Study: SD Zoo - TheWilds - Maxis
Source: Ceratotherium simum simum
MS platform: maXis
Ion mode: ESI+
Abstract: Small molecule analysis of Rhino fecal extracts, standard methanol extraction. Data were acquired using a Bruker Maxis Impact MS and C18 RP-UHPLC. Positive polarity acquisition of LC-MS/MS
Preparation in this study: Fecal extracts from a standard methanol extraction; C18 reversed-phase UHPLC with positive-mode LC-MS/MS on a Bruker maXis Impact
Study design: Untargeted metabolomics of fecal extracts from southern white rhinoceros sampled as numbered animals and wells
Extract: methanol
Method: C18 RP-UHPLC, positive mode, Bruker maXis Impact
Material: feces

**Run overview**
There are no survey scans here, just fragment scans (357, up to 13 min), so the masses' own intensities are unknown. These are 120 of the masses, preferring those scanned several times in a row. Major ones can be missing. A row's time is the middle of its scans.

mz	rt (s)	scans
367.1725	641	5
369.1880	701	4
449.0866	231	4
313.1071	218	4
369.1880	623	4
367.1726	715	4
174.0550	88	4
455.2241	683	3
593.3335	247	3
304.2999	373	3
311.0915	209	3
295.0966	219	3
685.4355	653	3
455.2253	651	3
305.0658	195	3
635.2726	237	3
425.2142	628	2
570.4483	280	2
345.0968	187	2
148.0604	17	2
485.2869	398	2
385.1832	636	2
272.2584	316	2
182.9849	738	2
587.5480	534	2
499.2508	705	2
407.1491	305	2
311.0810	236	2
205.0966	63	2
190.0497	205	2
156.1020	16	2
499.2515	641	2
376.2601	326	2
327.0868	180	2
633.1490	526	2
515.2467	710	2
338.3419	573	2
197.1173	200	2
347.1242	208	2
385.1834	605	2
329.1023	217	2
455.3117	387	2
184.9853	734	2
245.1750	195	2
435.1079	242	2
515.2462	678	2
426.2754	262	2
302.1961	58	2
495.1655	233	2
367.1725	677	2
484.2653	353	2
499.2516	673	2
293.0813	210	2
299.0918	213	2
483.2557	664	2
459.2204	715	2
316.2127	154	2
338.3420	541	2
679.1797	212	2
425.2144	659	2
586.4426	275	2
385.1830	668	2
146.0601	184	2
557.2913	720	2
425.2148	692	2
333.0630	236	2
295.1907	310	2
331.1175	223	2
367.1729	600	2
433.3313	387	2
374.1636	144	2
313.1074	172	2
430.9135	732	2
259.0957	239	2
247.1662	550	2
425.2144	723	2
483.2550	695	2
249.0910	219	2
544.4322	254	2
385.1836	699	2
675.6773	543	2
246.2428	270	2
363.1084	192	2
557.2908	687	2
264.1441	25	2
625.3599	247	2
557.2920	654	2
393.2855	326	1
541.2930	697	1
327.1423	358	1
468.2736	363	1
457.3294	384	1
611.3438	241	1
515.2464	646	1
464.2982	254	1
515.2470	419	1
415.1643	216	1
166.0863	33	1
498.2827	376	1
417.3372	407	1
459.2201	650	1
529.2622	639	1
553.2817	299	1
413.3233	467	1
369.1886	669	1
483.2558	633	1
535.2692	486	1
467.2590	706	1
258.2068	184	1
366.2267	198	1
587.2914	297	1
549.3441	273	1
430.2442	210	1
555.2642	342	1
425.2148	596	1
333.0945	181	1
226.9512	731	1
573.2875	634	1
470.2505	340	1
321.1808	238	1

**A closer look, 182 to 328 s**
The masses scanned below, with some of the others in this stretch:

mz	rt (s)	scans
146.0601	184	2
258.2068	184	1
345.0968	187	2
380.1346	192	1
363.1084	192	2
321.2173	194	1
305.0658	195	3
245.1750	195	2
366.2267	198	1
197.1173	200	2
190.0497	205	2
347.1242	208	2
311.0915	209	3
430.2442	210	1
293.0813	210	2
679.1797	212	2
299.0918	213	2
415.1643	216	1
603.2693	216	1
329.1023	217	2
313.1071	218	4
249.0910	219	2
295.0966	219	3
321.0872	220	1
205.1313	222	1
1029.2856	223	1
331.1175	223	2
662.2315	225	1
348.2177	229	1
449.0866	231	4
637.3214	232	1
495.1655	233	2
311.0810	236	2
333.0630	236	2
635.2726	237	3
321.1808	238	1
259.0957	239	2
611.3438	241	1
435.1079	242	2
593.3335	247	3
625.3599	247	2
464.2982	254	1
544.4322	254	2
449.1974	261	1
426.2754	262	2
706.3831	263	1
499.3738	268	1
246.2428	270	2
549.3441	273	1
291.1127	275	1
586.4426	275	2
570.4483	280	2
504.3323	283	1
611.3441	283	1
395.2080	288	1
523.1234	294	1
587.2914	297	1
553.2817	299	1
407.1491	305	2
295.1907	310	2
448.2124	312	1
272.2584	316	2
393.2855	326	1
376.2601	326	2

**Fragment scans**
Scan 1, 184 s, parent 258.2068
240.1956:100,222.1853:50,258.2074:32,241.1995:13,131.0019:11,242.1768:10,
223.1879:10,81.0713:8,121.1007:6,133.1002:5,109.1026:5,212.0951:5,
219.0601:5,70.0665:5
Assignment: The ion is C14H28NO3+. This scan alone may not settle the call.
Peak formulas, by exact mass: m/z 258.2074 precursor; m/z 240.1956 C14H26NO2+ (loss of H2O); m/z 222.1853 C14H24NO+ (loss of 2 H2O); m/z 121.1007 C9H13+

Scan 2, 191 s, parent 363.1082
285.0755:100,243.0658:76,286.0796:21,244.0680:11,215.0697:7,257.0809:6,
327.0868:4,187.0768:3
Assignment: C18H19O8+; most likely C18H18O8 as [M+H]+. No structure assigned.
Peak formulas, by exact mass: m/z 285.0755 C16H13O5+ (loss of C2H6O3); m/z 257.0809 C15H13O4+; m/z 243.0658 C14H11O4+; m/z 215.0697 C13H11O3+

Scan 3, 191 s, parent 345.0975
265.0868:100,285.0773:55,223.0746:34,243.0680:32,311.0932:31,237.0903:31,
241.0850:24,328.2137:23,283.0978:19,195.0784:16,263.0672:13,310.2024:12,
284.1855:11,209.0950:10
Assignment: Ion formula probably C18H17O7+. Another ion of the same compound would help confirm this.
Peak formulas, by exact mass: m/z 285.0773 C16H13O5+ (loss of C2H4O2); m/z 283.0978 C17H15O4+ (loss of CH2O3); m/z 265.0868 C17H13O3+ (loss of CH4O4); m/z 241.0850 C15H13O3+; m/z 237.0903 C16H13O2+; m/z 223.0746 C15H11O2+

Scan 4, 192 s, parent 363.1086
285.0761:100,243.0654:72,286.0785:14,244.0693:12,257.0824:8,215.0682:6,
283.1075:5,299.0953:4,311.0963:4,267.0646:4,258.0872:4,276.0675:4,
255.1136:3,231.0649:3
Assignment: The ion is C18H19O8+. This scan alone may not settle the call.
Peak formulas, by exact mass: m/z 285.0761 C16H13O5+ (loss of C2H6O3); m/z 243.0654 C14H11O4+

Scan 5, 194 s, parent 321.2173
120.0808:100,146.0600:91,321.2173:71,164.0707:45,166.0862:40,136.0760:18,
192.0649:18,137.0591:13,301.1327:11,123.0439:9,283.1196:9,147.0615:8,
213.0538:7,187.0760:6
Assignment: Ion formula probably C18H29N2O3+.
Possible structures for C18H28N2O3 [M+H]+ (probability): 0.06 2-(octylcarbamoylamino)-3-phenylpropanoic acid, CCCCCCCCNC(=O)NC(Cc1ccccc1)C(=O)O; 0.04 NCCCCCCCCC(=O)NC(Cc1ccccc1)C(=O)O (in silico); 0.90 other
Peak formulas, by exact mass: m/z 321.2173 precursor; m/z 192.0649 C10H10NO3+; m/z 166.0862 C9H12NO2+; m/z 164.0707 C9H10NO2+; m/z 146.0600 C9H8NO+; m/z 137.0591 C8H9O2+; m/z 136.0760 C8H10NO+; m/z 120.0808 C8H10N+

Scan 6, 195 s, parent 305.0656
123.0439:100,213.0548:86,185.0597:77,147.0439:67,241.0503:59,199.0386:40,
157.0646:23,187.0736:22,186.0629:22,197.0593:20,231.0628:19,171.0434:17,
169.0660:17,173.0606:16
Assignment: C15H13O7+; most likely C15H12O7 as [M+H]+. No structure assigned.
Possible structures for C15H12O7 [M+H]+ (probability): 0.10 Pratenol B, O=C(O)C=C(C(=O)CC(=O)O)C1=Cc2ccc(O)cc2OC1; 0.90 other
Peak formulas, by exact mass: m/z 241.0503 C14H9O4+ (loss of CH2O2 + H2O); m/z 213.0548 C13H9O3+ (loss of C2H4O4); m/z 199.0386 C12H7O3+; m/z 197.0593 C13H9O2+; m/z 185.0597 C12H9O2+; m/z 173.0606 C11H9O2+; m/z 171.0434 C11H7O2+; m/z 157.0646 C11H9O+; m/z 147.0439 C9H7O2+

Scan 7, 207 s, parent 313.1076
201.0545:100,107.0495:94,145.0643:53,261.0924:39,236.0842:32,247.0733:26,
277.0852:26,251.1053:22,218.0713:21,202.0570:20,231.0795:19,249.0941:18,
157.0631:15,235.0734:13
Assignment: C18H17O5+; most likely C18H16O5 as [M+H]+. No structure assigned.
Peak formulas, by exact mass: m/z 277.0852 C18H13O3+ (loss of 2 H2O); m/z 236.0842 C16H12O2+•; m/z 231.0795 C17H11O+; m/z 201.0545 C12H9O3+; m/z 145.0643 C10H9O+; m/z 107.0495 C7H7O+

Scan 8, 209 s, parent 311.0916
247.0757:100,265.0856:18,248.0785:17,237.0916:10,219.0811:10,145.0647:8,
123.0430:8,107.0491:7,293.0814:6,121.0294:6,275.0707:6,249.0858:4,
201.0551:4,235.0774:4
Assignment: C18H15O5+; most likely C18H14O5 as [M+H]+. No structure assigned.
Peak formulas, by exact mass: m/z 293.0814 C18H13O4+ (loss of H2O); m/z 275.0707 C18H11O3+ (loss of 2 H2O); m/z 265.0856 C17H13O3+ (loss of CH2O2); m/z 247.0757 C17H11O2+ (loss of CH2O2 + H2O); m/z 237.0916 C16H13O2+ (loss of C2H2O3); m/z 219.0811 C16H11O+ (loss of C2H4O4); m/z 145.0647 C10H9O+; m/z 121.0294 C7H5O2+; m/z 107.0491 C7H7O+

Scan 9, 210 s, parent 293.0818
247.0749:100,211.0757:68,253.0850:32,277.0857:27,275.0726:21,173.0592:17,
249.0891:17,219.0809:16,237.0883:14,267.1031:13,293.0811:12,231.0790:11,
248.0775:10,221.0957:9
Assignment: Elutes with scan 8, and the two masses fit one molecule, C18H14O5, as [M+H]+ there and [M+H-H2O]+ here. That would make the ion C18H13O4+.
Possible structures for C18H12O4 [M+H]+ (probability): 0.10 Polyporic acid, O=C1C(O)=C(c2ccccc2)C(=O)C(O)=C1c1ccccc1; 0.07 Tanshinol A, Cc1coc2c1C(=O)C(=O)c1c-2ccc2c(CO)cccc12; 0.06 O=C1C(O)=CC2=COC(=O)C3C=CC(c4ccccc4)=C1C23; 0.03 2,3-bis(4-hydroxyphenyl)cyclohexa-2,5-diene-1,4-dione, O=C1C=CC(=O)C(c2ccc(O)cc2)=C1c1ccc(O)cc1; 0.74 other
Peak formulas, by exact mass: m/z 293.0811 precursor; m/z 247.0749 C17H11O2+ (loss of CH2O2); m/z 221.0957 C16H13O+ (loss of C2O3); m/z 219.0809 C16H11O+ (loss of C2H2O3); m/z 211.0757 C14H11O2+ (loss of C4H2O2); m/z 173.0592 C11H9O2+

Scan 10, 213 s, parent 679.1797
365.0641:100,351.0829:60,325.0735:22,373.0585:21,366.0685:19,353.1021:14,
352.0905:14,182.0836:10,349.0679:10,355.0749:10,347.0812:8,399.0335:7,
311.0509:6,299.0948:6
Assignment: Ion formula probably C36H32NaO12+.
Peak formulas, by exact mass: m/z 353.1021 C20H17O6+; m/z 352.0905 C18H17NaO6+•; m/z 351.0829 C18H16NaO6+; m/z 349.0679 C18H14NaO6+; m/z 325.0735 C9H18NaO11+

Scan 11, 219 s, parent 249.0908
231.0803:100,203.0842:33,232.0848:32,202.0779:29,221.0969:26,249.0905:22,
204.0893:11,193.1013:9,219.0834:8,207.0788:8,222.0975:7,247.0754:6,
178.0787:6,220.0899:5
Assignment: C17H13O2+; most likely C17H12O2 as [M+H]+. No structure assigned.
Possible structures for C17H12O2 [M+H]+ (probability): 0.08 3,3'-spirobi[indene]-4,4'-diol, Oc1cccc2c1C1(C=C2)C=Cc2cccc(O)c21; 0.06 10,12-dihydrobenzo[b]xanthen-9-one, O=C1C=Cc2cc3c(cc2C1)Cc1ccccc1O3; 0.86 other
Peak formulas, by exact mass: m/z 249.0905 precursor; m/z 231.0803 C17H11O+ (loss of H2O); m/z 221.0969 C16H13O+ (loss of CO); m/z 202.0779 C16H10+•; m/z 193.1013 C15H13+ (loss of C2O2)

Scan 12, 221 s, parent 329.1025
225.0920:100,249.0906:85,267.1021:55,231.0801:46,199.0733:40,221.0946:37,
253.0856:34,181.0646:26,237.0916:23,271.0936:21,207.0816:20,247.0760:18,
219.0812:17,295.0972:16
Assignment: C18H17O6+; most likely C18H16O6 as [M+H]+. No structure assigned.
Peak formulas, by exact mass: m/z 267.1021 C17H15O3+ (loss of CH2O3); m/z 253.0856 C16H13O3+ (loss of C2H4O3); m/z 249.0906 C17H13O2+ (loss of CH4O4); m/z 247.0760 C17H11O2+; m/z 237.0916 C16H13O2+ (loss of C2H4O4); m/z 231.0801 C17H11O+; m/z 225.0920 C15H13O2+; m/z 219.0812 C16H11O+; m/z 207.0816 C15H11O+; m/z 181.0646 C13H9O+

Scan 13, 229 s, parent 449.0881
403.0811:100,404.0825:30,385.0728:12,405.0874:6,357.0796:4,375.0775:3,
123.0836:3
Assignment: Ion formula probably C24H17O9+. This scan alone may not settle the call.
Peak formulas, by exact mass: m/z 403.0811 C23H15O7+ (loss of CH2O2); m/z 385.0728 C23H13O6+ (loss of CH2O2 + H2O)

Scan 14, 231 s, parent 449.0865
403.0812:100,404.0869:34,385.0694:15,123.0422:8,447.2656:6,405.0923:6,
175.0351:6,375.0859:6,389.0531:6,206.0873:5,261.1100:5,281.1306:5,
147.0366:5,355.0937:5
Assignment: Ion formula probably C24H17O9+. This scan alone may not settle the call.
Peak formulas, by exact mass: m/z 403.0812 C23H15O7+ (loss of CH2O2); m/z 385.0694 C23H13O6+ (loss of CH2O2 + H2O); m/z 375.0859 C22H15O6+ (loss of C2H2O3)

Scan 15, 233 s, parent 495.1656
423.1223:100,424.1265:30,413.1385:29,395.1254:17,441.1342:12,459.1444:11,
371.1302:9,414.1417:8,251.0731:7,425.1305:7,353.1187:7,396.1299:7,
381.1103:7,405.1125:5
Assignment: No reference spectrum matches. Formula: undetermined. Mass differences fit 2 H2O to 459.1444, 3 H2O to 441.1342.

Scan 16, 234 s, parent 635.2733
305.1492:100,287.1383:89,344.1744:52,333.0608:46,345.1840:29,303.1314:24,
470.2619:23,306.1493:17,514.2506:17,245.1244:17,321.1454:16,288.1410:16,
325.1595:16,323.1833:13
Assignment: Ion formula probably C33H39N4O9+. This scan alone may not settle the call.
Peak formulas, by exact mass: m/z 345.1840 C24H25O2+; m/z 344.1744 C22H22N3O+; m/z 323.1833 C16H25N3O4+•; m/z 321.1454 C16H21N2O5+; m/z 306.1493 C20H20NO2+; m/z 305.1492 C16H21N2O4+; m/z 287.1383 C16H19N2O3+; m/z 245.1244 C9H17N4O4+

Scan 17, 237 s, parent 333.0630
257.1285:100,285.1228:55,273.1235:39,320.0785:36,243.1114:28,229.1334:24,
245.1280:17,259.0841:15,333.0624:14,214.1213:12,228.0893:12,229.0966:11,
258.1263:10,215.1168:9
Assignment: The ion is C12H14N4NaO4S+. Another ion of the same compound would help confirm this. Some main peaks are unassigned, so the spectrum may be mixed.

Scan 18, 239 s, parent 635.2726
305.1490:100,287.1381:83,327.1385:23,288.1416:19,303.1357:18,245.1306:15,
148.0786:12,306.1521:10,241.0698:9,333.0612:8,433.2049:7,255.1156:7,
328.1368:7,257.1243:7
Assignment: C33H39N4O9+; most likely C33H38N4O9 as [M+H]+. No structure assigned.
Peak formulas, by exact mass: m/z 328.1368 C10H22N3O9+; m/z 305.1490 C16H21N2O4+; m/z 303.1357 C16H19N2O4+; m/z 287.1381 C16H19N2O3+; m/z 241.0698 C11H13O6+

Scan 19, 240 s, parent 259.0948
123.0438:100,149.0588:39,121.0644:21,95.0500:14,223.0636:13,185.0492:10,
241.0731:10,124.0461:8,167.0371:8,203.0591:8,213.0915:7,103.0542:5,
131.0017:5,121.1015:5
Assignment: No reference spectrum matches. Formula: undetermined. Low-mass fragments fit 121.1015 C9H13+, 103.0542 C8H7+, 95.0500 C6H7O+.

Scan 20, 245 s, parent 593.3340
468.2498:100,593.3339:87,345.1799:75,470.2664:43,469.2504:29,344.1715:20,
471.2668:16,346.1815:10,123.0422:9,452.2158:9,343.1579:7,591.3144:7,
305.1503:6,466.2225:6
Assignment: Tentatively Urobilinogen, CCC1=C(C)C(Cc2[nH]c(Cc3[nH]c(CC4NC(=O)C(C)=C4CC)c(C)c3CCC(=O)O)c(CCC(=O)O)c2C)NC1=O (C33H44N4O6, [M+H]+). Class: Tetrapyrroles and derivatives.
Possible structures for C33H44N4O6 [M+H]+ (probability): 0.56 Urobilinogen, CCC1=C(C)C(Cc2[nH]c(Cc3[nH]c(CC4NC(=O)C(C)=C4CC)c(C)c3CCC(=O)O)c(CCC(=O)O)c2C)NC1=O; 0.04 CCC=C(C)C(Cc1[nH]c(C=C2N=C(CC3NC(=O)C(C)=C3CC)C(C)=C2CCC(=O)O)c(CCC(=O)O)c1C)NC=O; 0.04 CCC1=C(C)C(Cc2[nH]c(Cc3[nH]c(CC4NC(=O)C(CC)=C4C)c(C)c3CCC(=O)O)c(CCC(=O)O)c2C)NC1=O; 0.36 other
Peak formulas, by exact mass: m/z 593.3339 precursor; m/z 470.2664 C26H36N3O5+; m/z 468.2498 C26H34N3O5+; m/z 466.2225 C27H32NO6+; m/z 345.1799 C19H25N2O4+; m/z 344.1715 C19H24N2O4+•; m/z 305.1503 C16H21N2O4+

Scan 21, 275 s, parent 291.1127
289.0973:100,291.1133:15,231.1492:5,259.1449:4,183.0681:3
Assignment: Ion formula probably C18H15N2O2+. This scan alone may not settle the call.

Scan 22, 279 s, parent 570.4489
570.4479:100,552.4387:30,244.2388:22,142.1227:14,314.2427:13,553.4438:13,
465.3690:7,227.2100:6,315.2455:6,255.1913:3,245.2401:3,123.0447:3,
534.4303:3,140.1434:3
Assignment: Ion formula probably C31H60N3O6+.
Peak formulas, by exact mass: m/z 570.4479 precursor; m/z 552.4387 C31H58N3O5+ (loss of H2O); m/z 465.3690 C27H49N2O4+; m/z 314.2427 C16H32N3O3+; m/z 244.2388 C13H30N3O+; m/z 142.1227 C8H16NO+; m/z 140.1434 C9H18N+

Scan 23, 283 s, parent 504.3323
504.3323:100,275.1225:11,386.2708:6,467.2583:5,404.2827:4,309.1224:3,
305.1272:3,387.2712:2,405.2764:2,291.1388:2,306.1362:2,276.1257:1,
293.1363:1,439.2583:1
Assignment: Ion formula probably C29H46NO6+. This scan alone may not settle the call.

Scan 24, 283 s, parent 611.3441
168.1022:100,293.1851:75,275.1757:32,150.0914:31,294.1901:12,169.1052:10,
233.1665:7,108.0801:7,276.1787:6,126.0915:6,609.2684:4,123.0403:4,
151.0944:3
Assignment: C33H47N4O7+; most likely C33H46N4O7 as [M+H]+. No structure assigned. Class: Tetrapyrroles and derivatives.
Peak formulas, by exact mass: m/z 293.1851 C16H25N2O3+; m/z 275.1757 C16H23N2O2+; m/z 168.1022 C9H14NO2+; m/z 150.0914 C9H12NO+; m/z 126.0915 C7H12NO+; m/z 108.0801 C7H10N+

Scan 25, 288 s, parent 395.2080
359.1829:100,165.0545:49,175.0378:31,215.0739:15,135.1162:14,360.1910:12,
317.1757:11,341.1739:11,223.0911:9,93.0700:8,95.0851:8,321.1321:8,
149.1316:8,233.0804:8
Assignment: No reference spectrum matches. Formula: undetermined. Low-mass fragments fit 135.1162 C10H15+, 95.0851 C7H11+, 93.0700 C7H9+.

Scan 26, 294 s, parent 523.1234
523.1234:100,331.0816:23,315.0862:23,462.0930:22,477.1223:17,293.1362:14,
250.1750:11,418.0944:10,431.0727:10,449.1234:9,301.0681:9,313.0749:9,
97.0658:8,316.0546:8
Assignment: The ion is C27H23O11+. This scan alone may not settle the call.

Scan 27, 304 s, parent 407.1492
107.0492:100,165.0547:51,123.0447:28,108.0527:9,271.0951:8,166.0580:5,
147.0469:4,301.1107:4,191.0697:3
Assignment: C24H23O6+; most likely C24H22O6 as [M+H]+. No structure assigned.
Peak formulas, by exact mass: m/z 165.0547 C9H9O3+; m/z 107.0492 C7H7O+

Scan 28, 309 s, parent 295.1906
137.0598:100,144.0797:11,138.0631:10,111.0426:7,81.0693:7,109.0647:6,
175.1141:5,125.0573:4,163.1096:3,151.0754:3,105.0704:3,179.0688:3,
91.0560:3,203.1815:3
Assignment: C17H27O4+; most likely C17H26O4 as [M+H]+. No structure assigned. This scan alone may not settle the call.
Peak formulas, by exact mass: m/z 137.0598 C8H9O2+; m/z 109.0647 C7H9O+; m/z 81.0693 C6H9+

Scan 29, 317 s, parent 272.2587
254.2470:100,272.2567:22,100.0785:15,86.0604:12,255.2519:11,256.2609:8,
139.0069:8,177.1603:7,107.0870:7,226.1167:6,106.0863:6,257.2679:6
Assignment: Ion formula probably C16H34NO2+. Another ion of the same compound would help confirm this.
Peak formulas, by exact mass: m/z 272.2567 precursor; m/z 254.2470 C16H32NO+ (loss of H2O); m/z 106.0863 C4H12NO2+; m/z 86.0604 C4H8NO+

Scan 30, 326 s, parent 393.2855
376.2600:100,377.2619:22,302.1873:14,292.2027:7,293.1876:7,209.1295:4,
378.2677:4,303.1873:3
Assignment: Tentatively CC(C)(C)C(=O)Nc1cc(NC(=O)C(C)(C)C)cc(NC(=O)C(C)(C)C)c1 (C21H33N3O3, [M+NH4]+).
Possible structures for C21H33N3O3 [M+NH4]+ (probability): 0.67 CC(C)(C)C(=O)Nc1cc(NC(=O)C(C)(C)C)cc(NC(=O)C(C)(C)C)c1; 0.05 N-[3,5-bis(2-methylbutanoylamino)phenyl]-2-methylbutanamide, CCC(C)C(=O)Nc1cc(NC(=O)C(C)CC)cc(NC(=O)C(C)CC)c1; 0.28 other
Peak formulas, by exact mass: m/z 376.2600 C21H34N3O3+ (loss of NH3); m/z 302.1873 C19H26O3+•; m/z 293.1876 C16H25N2O3+; m/z 292.2027 C16H26N3O2+

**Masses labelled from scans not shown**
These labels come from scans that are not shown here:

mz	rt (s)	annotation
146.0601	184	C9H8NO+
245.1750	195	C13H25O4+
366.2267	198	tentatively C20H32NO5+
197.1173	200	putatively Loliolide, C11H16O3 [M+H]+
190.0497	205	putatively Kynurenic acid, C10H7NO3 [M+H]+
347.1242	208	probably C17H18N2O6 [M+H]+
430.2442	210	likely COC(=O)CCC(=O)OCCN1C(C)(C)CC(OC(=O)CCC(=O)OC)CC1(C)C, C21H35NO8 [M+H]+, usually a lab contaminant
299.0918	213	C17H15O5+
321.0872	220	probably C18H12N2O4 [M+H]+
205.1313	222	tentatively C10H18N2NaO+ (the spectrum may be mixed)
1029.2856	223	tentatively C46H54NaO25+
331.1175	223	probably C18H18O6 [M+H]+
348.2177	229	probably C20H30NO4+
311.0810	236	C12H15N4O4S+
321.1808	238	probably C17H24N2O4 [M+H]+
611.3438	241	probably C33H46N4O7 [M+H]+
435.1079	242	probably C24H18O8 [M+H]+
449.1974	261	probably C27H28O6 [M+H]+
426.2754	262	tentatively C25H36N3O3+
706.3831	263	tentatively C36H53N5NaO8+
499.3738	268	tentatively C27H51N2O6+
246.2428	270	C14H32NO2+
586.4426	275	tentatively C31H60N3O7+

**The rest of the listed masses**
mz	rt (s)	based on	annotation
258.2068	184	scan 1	probably C14H28NO3+
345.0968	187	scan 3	tentatively C18H17O7+
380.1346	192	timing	probably [M+NH4]+ of the molecule that gives 363.1084 (C18H18O8)
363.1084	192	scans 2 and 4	probably C18H18O8 [M+H]+
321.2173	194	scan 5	tentatively C18H29N2O3+
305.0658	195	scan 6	probably C15H12O7 [M+H]+
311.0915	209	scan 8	probably C18H14O5 [M+H]+
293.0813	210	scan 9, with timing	probably [M+H-H2O]+ of the molecule that gives 311.0915 (C18H14O5)
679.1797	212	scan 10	tentatively C36H32NaO12+
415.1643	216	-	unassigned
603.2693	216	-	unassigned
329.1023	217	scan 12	probably C18H16O6 [M+H]+
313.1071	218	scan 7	probably C18H16O5 [M+H]+
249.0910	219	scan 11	probably C17H12O2 [M+H]+
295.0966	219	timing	probably [M+H-2H2O]+ of the molecule that gives 331.1175 (C18H18O6)
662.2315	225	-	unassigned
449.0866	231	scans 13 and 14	tentatively C24H17O9+
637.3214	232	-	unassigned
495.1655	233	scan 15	unassigned
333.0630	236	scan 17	probably C12H14N4NaO4S+ (the spectrum may be mixed)
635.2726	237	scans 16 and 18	probably C33H38N4O9 [M+H]+
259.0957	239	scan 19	unassigned
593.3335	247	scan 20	tentatively Urobilinogen, C33H44N4O6 [M+H]+
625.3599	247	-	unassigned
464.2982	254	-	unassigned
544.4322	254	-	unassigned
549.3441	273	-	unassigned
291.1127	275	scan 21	tentatively C18H15N2O2+
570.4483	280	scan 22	tentatively C31H60N3O6+
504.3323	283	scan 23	tentatively C29H46NO6+
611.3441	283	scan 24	probably C33H46N4O7 [M+H]+
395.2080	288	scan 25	unassigned
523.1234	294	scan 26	probably C27H23O11+
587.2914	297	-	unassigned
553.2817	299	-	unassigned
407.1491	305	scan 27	probably C24H22O6 [M+H]+
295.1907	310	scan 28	probably C17H26O4 [M+H]+
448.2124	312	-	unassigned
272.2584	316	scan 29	tentatively C16H34NO2+
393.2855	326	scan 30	tentatively CC(C)(C)C(=O)Nc1cc(NC(=O)C(C)(C)C)cc(NC(=O)C(C)(C)C)c1, C21H33N3O3 [M+NH4]+, usually a lab contaminant
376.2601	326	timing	probably [M+H]+ of the molecule that gives 393.2855 (C21H33N3O3), usually a lab contaminant

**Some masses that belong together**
- At 192 s, 2 masses probably come from one molecule, C18H18O8: 363.1084 [M+H]+ and 380.1346 [M+NH4]+.
- At 209 s, 2 masses probably come from one molecule, C18H14O5: 311.0915 [M+H]+ and 293.0813 [M+H-H2O]+.
- At 223 s, 2 masses probably come from one molecule, C18H18O6: 331.1175 [M+H]+ and 295.0966 [M+H-2H2O]+.
- At 326 s, 2 masses probably come from one molecule, tentatively CC(C)(C)C(=O)Nc1cc(NC(=O)C(C)(C)C)cc(NC(=O)C(C)(C)C)c1 (C21H33N3O3), usually a lab contaminant: 393.2855 [M+NH4]+ and 376.2601 [M+H]+.